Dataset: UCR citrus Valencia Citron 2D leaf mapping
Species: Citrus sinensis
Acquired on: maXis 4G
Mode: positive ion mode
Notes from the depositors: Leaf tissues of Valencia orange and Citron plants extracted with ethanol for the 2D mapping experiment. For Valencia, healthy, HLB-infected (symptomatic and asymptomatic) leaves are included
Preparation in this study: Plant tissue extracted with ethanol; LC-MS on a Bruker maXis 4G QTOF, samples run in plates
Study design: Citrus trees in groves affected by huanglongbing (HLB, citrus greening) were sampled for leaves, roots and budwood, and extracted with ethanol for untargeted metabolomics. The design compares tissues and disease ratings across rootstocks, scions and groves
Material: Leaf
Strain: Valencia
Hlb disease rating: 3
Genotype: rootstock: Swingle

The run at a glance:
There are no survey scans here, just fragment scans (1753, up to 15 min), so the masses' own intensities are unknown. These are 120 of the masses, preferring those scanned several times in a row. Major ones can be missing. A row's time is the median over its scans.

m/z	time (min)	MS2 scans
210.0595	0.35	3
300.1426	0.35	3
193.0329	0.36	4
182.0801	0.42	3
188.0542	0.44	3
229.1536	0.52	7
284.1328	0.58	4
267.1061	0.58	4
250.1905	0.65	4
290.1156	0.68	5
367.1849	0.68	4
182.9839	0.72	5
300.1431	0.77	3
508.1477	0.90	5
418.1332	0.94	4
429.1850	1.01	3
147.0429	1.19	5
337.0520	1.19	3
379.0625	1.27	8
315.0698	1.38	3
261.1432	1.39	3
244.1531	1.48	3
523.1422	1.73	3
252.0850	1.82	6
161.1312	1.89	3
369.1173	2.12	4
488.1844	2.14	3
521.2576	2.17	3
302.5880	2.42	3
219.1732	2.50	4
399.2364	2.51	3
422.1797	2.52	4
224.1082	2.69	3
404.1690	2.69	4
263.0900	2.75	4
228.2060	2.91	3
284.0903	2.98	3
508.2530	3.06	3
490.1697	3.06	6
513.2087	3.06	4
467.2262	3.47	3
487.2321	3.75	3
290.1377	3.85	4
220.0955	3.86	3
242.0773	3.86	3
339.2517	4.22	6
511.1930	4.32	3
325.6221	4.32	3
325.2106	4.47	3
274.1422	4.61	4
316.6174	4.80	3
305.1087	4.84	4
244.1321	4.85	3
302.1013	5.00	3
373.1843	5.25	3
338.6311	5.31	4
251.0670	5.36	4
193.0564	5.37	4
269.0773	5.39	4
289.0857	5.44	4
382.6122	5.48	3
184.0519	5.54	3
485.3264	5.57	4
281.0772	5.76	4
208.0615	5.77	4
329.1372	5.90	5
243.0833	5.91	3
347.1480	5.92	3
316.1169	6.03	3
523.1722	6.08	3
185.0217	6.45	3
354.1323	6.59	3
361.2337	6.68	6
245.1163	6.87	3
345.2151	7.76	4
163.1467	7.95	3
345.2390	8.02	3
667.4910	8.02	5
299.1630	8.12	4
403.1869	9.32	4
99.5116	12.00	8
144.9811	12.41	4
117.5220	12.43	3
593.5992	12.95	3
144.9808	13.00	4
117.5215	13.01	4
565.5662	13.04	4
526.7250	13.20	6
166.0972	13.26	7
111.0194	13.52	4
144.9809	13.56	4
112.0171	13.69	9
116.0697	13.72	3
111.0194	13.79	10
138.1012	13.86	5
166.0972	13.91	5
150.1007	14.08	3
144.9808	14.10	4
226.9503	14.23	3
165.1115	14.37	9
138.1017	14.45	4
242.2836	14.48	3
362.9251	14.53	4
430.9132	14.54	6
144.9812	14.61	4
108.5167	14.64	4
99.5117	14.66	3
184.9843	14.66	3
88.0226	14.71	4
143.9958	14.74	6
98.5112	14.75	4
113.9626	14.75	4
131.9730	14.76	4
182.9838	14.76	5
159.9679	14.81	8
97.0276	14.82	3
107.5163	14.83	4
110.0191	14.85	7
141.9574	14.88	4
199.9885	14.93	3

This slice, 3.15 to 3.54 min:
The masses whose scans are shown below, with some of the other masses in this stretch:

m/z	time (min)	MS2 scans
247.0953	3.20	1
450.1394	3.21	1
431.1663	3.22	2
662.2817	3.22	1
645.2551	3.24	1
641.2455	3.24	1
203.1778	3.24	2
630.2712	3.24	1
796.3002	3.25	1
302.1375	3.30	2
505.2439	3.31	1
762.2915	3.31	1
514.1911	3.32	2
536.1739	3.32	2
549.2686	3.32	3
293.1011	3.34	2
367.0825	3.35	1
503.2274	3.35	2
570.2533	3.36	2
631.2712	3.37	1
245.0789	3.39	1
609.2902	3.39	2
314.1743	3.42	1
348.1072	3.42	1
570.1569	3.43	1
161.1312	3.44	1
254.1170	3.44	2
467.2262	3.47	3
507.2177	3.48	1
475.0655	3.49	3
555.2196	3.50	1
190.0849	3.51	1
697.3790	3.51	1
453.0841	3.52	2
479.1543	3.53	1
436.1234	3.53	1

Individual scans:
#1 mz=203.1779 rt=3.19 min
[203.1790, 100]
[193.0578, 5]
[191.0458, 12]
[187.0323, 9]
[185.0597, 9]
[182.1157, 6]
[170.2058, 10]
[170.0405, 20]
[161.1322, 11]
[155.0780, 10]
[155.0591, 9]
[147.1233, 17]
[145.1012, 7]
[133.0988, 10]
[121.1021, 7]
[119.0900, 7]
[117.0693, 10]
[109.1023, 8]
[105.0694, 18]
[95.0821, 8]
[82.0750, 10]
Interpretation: Composition C15H23+; not identified further. A better scan would help confirm this.

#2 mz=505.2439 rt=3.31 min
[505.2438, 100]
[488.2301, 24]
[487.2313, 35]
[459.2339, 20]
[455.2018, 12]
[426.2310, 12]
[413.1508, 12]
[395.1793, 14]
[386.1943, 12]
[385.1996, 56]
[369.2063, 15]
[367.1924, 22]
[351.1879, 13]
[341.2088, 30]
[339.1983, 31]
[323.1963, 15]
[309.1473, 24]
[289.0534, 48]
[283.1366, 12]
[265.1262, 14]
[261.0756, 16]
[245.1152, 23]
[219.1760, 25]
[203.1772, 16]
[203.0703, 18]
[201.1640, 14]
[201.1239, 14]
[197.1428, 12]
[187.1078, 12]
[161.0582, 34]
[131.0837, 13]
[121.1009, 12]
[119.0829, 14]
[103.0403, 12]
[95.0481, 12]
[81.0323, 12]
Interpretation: Ion formula probably C27H37O9+. Estimated probability 0.84.
Fragment ions:
- 81.0323: C5H5O+
- 95.0481: C6H7O+
- 121.1009: C9H13+
- 131.0837: C10H11+
- 161.0582: C10H9O2+
- 201.1640: C15H21+
- 203.0703: C12H11O3+
- 203.1772: C15H23+
- 245.1152: C15H17O3+
- 261.0756: C14H13O5+
- 265.1262: C11H21O7+
- 283.1366: C11H23O8+
- 289.0534: C11H13O9+
- 309.1473: C20H21O3+
- 323.1963: C22H27O2+
- 339.1983: C15H31O8+
- 341.2088: C22H29O3+
- 367.1924: C16H31O9+
- 385.1996: C23H29O5+
- 395.1793: C24H27O5+
- 455.2018: C26H31O7+
- 459.2339: C26H35O7+ (CH2O2 lost)
- 487.2313: C27H35O8+ (H2O lost)
- 505.2438: C27H37O9+ (precursor)

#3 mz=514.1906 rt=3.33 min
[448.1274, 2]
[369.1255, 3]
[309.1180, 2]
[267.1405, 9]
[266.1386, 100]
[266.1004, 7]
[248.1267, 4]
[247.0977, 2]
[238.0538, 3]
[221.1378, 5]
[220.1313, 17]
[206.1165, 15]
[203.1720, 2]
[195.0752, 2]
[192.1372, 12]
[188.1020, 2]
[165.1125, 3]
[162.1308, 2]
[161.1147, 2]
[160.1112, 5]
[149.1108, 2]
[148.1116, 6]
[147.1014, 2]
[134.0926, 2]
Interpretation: Low-mass fragments fit 160.1112 C11H14N+, 148.1116 C10H14N+. Ranked ion formulas (unconfirmed): C23H32NO12+, score 0.45.

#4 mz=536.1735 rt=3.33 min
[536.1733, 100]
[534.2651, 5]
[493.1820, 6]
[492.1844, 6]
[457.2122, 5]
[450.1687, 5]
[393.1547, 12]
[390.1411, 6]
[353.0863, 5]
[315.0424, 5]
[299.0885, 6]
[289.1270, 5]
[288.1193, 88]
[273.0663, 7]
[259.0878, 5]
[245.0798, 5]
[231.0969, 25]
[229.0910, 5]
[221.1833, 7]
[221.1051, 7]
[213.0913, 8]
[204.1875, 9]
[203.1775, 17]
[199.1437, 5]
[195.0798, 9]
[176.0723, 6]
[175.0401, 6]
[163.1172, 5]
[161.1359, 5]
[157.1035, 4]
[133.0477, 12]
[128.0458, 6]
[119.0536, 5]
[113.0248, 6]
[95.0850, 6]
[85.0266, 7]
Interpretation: Ion formula probably C23H31NNaO12+. A better scan would help confirm this. Estimated probability 0.69.
Fragment ions:
- 95.0850: C7H11+
- 128.0458: C7H7NNa+
- 133.0477: C5H9O4+
- 195.0798: C14H11O+
- 203.1775: C15H23+
- 213.0913: C14H13O2+
- 229.0910: C7H17O8+
- 231.0969: C12H16NaO3+
- 245.0798: C14H13O4+
- 289.1270: C13H21O7+
- 315.0424: C14H12NaO7+
- 353.0863: C16H17O9+
- 393.1547: C20H25O8+
- 450.1687: C20H29NNaO9+ (C3H2O3 lost)
- 492.1844: C22H31NNaO10+ (CO2 lost)
- 536.1733: C23H31NNaO12+ (precursor)

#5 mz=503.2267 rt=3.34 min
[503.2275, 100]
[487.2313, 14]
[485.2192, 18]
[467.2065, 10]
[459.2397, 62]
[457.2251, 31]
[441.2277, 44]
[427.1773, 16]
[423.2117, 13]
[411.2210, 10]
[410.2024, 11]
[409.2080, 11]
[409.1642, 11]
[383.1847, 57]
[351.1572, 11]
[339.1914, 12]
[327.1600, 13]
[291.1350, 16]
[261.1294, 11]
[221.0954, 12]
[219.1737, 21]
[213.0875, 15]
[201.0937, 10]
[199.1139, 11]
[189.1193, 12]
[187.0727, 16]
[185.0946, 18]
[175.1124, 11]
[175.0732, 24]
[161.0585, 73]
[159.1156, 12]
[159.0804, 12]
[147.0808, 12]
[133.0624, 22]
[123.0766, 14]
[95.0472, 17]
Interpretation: Ion formula probably C27H35O9+. Estimated probability 0.60.
Ranked candidates for C27H34O9 [M+H]+:
- 0.10 Cyclocalamin, COC(=O)CC1OC(C)(C)C2C(=O)C(O)C3(C)C(CCC4(C)C(c5ccoc5)OC(=O)C5OC543)C12C
- 0.08 Isocyclocalamin, COC(=O)CC1OC(C)(C)C2C(O)C(=O)C3(C)C(CCC4(C)C(c5ccoc5)OC(=O)C5OC543)C12C
- 0.04 COC(=O)CC1OC(C)(C)C2CC(=O)C3(C)C(C(O)CC4(C)C(c5ccoc5)OC(=O)C5OC543)C12C
- 0.78 other
Fragment ions:
- 95.0472: C6H7O+
- 133.0624: C9H9O+
- 147.0808: C10H11O+
- 159.0804: C11H11O+
- 159.1156: C12H15+
- 161.0585: C10H9O2+
- 175.0732: C11H11O2+
- 185.0946: C13H13O+
- 187.0727: C12H11O2+
- 213.0875: C14H13O2+
- 219.1737: C15H23O+
- 221.0954: C16H13O+
- 261.1294: C12H21O6+
- 291.1350: C20H19O2+
- 327.1600: C13H27O9+
- 339.1914: C22H27O3+
- 351.1572: C22H23O4+
- 383.1847: C23H27O5+
- 409.1642: C24H25O6+
- 423.2117: C26H31O5+ (CH4O4 lost)
- 441.2277: C26H33O6+ (CH2O3 lost)
- 467.2065: C27H31O7+ (2 H2O lost)
- 503.2275: C27H35O9+ (precursor)

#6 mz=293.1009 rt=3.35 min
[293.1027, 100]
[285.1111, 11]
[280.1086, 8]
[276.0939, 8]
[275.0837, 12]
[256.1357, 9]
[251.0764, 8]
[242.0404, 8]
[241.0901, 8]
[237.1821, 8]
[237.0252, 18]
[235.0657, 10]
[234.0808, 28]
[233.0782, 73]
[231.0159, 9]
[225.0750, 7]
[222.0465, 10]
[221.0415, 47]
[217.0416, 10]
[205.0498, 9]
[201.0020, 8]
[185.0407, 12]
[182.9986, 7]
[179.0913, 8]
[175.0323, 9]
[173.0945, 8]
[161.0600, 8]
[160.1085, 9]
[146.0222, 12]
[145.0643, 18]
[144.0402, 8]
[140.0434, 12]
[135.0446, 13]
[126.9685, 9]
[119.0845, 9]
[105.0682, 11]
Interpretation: Composition C15H17O6+; not identified further. A better scan would help confirm this.

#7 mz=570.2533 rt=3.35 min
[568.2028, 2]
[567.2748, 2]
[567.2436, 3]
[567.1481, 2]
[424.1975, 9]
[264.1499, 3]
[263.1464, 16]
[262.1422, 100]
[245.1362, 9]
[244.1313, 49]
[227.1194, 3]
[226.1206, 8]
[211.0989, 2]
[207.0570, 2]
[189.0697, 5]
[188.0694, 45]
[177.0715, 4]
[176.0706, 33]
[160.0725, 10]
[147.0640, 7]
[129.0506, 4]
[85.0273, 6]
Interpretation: Ion C27H40NO12+, likely [M+H]+ of C27H39NO12; structure open. Estimated probability 0.95.
Fragment ions:
- 85.0273: C4H5O2+
- 147.0640: C6H11O4+
- 176.0706: C10H10NO2+
- 188.0694: C11H10NO2+
- 189.0697: C15H9+
- 226.1206: C15H16NO+
- 244.1313: C15H18NO2+
- 262.1422: C15H20NO3+
- 424.1975: C21H30NO8+

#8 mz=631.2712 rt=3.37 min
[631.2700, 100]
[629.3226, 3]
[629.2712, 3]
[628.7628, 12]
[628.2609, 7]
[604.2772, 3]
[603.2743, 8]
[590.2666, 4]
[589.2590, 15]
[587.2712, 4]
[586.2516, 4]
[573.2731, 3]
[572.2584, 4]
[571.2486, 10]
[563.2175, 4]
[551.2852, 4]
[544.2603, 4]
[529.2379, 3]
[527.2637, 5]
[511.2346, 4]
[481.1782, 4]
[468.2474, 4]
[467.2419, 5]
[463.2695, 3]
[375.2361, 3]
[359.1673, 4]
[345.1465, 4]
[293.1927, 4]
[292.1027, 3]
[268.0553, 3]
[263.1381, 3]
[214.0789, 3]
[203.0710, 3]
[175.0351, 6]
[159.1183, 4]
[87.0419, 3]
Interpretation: Ion formula probably C31H44NaO12+. Another ion of the same compound would help confirm this. Estimated probability 0.78.
Fragment ions:
- 175.0351: C8H8NaO3+
- 263.1381: C17H20NaO+
- 293.1927: C14H29O6+
- 463.2695: C26H39O7+
- 481.1782: C25H30NaO8+
- 527.2637: C30H39O8+
- 551.2852: C29H43O10+ (C2HNaO2 lost)
- 603.2743: C30H44NaO11+ (CO lost)
- 631.2700: C31H44NaO12+ (precursor)

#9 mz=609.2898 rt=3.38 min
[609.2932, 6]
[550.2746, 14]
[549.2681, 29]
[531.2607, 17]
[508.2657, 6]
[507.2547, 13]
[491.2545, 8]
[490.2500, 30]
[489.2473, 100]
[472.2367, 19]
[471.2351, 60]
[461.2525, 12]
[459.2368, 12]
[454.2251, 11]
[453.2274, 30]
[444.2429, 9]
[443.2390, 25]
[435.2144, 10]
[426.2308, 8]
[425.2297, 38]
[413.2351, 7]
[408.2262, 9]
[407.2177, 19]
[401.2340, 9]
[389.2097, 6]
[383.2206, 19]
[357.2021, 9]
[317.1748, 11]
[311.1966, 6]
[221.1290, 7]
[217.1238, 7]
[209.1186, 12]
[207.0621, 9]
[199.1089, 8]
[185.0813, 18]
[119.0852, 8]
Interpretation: Ion formula probably C31H45O12+. Estimated probability 0.80.
Fragment ions:
- 119.0852: C9H11+
- 199.1089: C14H15O+
- 207.0621: C11H11O4+
- 221.1290: C17H17+
- 311.1966: C21H27O2+
- 317.1748: C19H25O4+
- 357.2021: C22H29O4+
- 383.2206: C24H31O4+
- 401.2340: C17H37O10+
- 413.2351: C18H37O10+
- 425.2297: C26H33O5+
- 443.2390: C26H35O6+
- 453.2274: C20H37O11+
- 471.2351: C27H35O7+
- 489.2473: C27H37O8+
- 507.2547: C27H39O9+
- 549.2681: C29H41O10+ (C2H4O2 lost)
- 609.2932: C31H45O12+ (precursor)

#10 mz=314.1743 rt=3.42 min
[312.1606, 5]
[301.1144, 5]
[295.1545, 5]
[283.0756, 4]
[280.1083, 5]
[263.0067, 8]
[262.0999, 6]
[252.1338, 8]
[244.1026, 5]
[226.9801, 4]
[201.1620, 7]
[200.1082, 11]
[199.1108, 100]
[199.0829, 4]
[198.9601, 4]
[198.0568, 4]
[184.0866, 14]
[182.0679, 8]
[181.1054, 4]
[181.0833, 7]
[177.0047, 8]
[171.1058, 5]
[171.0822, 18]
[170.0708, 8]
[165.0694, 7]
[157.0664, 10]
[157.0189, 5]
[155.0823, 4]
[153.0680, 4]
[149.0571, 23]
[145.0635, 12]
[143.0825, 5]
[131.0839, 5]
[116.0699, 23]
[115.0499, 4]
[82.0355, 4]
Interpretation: Ion formula probably C19H24NO3+. Estimated probability 0.82.
Fragment ions:
- 116.0699: C5H10NO2+
- 131.0839: C10H11+
- 145.0635: C10H9O+
- 165.0694: C13H9+
- 181.0833: C10H13O3+
- 199.1108: C14H15O+
- 201.1620: C15H21+

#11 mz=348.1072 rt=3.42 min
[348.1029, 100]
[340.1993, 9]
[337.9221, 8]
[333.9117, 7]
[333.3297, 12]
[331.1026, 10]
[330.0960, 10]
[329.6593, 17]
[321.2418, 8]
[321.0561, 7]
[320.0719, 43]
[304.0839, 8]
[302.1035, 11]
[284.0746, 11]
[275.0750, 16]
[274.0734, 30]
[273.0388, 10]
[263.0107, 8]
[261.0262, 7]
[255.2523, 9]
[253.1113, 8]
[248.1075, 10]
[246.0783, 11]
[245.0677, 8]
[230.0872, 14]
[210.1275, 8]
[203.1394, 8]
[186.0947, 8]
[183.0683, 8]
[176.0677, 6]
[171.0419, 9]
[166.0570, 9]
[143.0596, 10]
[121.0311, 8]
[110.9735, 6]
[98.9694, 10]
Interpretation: Precursor loses H2O to 330.0960, C2H4 to 320.0719.

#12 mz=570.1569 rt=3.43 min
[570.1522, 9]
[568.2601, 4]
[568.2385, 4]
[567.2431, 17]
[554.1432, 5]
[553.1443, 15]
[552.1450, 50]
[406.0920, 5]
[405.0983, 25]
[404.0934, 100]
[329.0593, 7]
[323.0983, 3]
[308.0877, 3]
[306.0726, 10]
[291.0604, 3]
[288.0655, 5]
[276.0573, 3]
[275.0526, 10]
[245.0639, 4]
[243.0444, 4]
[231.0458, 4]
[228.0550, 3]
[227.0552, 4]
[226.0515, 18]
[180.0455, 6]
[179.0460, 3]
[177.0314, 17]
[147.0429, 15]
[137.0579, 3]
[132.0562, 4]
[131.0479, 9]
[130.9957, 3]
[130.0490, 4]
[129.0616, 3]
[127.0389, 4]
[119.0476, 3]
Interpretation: Precursor loses H2O to 552.1450. Ranked ion formulas (unconfirmed): C32H28NO7S+, score 0.19.

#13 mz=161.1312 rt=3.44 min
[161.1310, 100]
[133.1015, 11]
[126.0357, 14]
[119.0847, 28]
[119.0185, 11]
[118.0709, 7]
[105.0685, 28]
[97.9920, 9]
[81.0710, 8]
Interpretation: Precursor loses C3H6 to 119.0847, C4H8 to 105.0685. Low-mass fragments fit 119.0847 C9H11+.

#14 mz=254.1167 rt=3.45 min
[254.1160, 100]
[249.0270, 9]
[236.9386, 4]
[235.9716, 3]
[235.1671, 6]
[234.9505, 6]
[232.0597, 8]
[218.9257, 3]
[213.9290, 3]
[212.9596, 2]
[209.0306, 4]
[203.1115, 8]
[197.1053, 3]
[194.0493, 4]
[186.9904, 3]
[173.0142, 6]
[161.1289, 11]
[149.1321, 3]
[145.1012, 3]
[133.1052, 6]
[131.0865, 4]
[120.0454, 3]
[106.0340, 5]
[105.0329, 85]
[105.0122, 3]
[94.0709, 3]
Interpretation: Composition C16H16NO2+; not identified further. A better scan would help confirm this. Estimated probability 0.97.
Fragment ions:
- 105.0329: C7H5O+
- 254.1160: C16H16NO2+ (precursor)

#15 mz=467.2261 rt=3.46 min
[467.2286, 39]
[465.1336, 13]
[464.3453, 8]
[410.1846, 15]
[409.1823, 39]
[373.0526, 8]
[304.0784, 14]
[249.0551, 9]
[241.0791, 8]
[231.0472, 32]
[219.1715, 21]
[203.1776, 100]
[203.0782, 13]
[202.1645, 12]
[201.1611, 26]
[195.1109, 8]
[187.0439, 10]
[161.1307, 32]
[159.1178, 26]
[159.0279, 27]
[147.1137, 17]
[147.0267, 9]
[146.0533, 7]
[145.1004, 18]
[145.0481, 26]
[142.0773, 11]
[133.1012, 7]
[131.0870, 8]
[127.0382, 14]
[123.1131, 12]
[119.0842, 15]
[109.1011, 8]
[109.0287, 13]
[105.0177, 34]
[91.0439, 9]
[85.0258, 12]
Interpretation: Ion formula probably C24H35O9+. Estimated probability 0.79.
Fragment ions:
- 105.0177: C3H5O4+
- 109.0287: C6H5O2+
- 109.1011: C8H13+
- 119.0842: C9H11+
- 127.0382: C6H7O3+
- 133.1012: C10H13+
- 145.0481: C6H9O4+
- 145.1004: C11H13+
- 147.0267: C5H7O5+
- 159.0279: C6H7O5+
- 161.1307: C12H17+
- 187.0439: C4H11O8+
- 201.1611: C15H21+
- 203.1776: C15H23+
- 219.1715: C15H23O+
- 231.0472: C9H11O7+
- 249.0551: C16H9O3+
- 409.1823: C21H29O8+ (C3H6O lost)
- 467.2286: C24H35O9+ (precursor)

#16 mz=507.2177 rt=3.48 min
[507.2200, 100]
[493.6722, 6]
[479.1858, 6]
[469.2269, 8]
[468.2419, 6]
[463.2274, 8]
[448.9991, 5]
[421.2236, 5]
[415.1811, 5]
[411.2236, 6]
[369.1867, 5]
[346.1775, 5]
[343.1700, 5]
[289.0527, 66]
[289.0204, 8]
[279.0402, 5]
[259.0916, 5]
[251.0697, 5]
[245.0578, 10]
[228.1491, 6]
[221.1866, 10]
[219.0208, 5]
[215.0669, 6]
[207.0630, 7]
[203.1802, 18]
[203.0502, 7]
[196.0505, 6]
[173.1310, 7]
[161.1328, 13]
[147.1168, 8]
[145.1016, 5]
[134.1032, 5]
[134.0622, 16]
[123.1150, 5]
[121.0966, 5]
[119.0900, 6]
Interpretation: Precursor loses CO2 to 463.2274. Low-mass fragments fit 147.1168 C11H15+.

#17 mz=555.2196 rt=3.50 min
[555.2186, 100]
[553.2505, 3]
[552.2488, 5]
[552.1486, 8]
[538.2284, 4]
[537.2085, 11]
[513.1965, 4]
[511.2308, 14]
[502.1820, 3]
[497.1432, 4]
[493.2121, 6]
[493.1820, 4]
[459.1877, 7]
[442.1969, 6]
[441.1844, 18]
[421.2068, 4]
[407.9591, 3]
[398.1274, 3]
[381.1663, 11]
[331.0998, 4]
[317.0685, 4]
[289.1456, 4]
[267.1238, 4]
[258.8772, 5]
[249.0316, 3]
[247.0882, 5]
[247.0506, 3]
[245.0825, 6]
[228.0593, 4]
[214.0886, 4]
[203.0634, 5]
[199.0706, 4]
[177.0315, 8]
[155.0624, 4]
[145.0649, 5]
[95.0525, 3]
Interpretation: Ion formula probably C28H36NaO10+. A better scan would help confirm this.

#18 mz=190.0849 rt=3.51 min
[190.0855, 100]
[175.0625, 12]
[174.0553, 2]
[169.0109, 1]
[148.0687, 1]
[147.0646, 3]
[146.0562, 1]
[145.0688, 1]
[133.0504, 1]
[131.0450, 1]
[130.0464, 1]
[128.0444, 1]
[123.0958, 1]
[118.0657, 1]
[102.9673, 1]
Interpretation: Ion formula probably C11H12NO2+. A better scan would help confirm this. Estimated probability 0.86.
Ranked candidates for C11H11NO2 [M+H]+:
- 0.22 6-methoxy-2-methyl-1H-quinolin-4-one, COc1ccc2[nH]c(C)cc(=O)c2c1
- 0.04 7-methoxy-5-methyl-1H-quinolin-4-one, COc1cc(C)c2c(=O)cc[nH]c2c1
- 0.74 other
Fragment ions:
- 118.0657: C8H8N+ (C3H4O2 lost)
- 174.0553: C10H8NO2+ (CH4 lost)
- 190.0855: C11H12NO2+ (precursor)

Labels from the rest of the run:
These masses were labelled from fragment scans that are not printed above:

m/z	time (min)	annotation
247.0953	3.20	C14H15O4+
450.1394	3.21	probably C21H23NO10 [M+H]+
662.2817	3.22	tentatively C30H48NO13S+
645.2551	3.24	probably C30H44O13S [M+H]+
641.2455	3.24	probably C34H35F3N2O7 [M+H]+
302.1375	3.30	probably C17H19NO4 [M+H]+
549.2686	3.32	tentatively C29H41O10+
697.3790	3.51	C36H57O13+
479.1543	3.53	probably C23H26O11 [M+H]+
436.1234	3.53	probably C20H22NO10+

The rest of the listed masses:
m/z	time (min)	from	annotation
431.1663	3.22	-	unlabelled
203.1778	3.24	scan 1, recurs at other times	probably C15H23+ (perhaps background, or a peak's tail)
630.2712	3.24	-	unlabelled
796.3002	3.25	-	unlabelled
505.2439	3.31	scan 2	tentatively C27H37O9+
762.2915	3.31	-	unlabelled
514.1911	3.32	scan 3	unlabelled
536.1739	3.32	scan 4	tentatively C23H31NNaO12+
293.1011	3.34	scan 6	probably C15H17O6+
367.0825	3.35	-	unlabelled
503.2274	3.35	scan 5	tentatively C27H35O9+
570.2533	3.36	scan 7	probably C27H39NO12 [M+H]+
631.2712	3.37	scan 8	tentatively C31H44NaO12+
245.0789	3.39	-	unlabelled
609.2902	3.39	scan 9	tentatively C31H45O12+
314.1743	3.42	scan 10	tentatively C19H24NO3+
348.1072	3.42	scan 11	unlabelled
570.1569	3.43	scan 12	unlabelled
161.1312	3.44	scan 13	unlabelled
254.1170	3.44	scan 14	probably C16H16NO2+
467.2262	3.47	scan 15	tentatively C24H35O9+
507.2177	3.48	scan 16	unlabelled
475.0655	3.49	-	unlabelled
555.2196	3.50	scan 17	tentatively C28H36NaO10+
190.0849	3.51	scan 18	tentatively C11H12NO2+
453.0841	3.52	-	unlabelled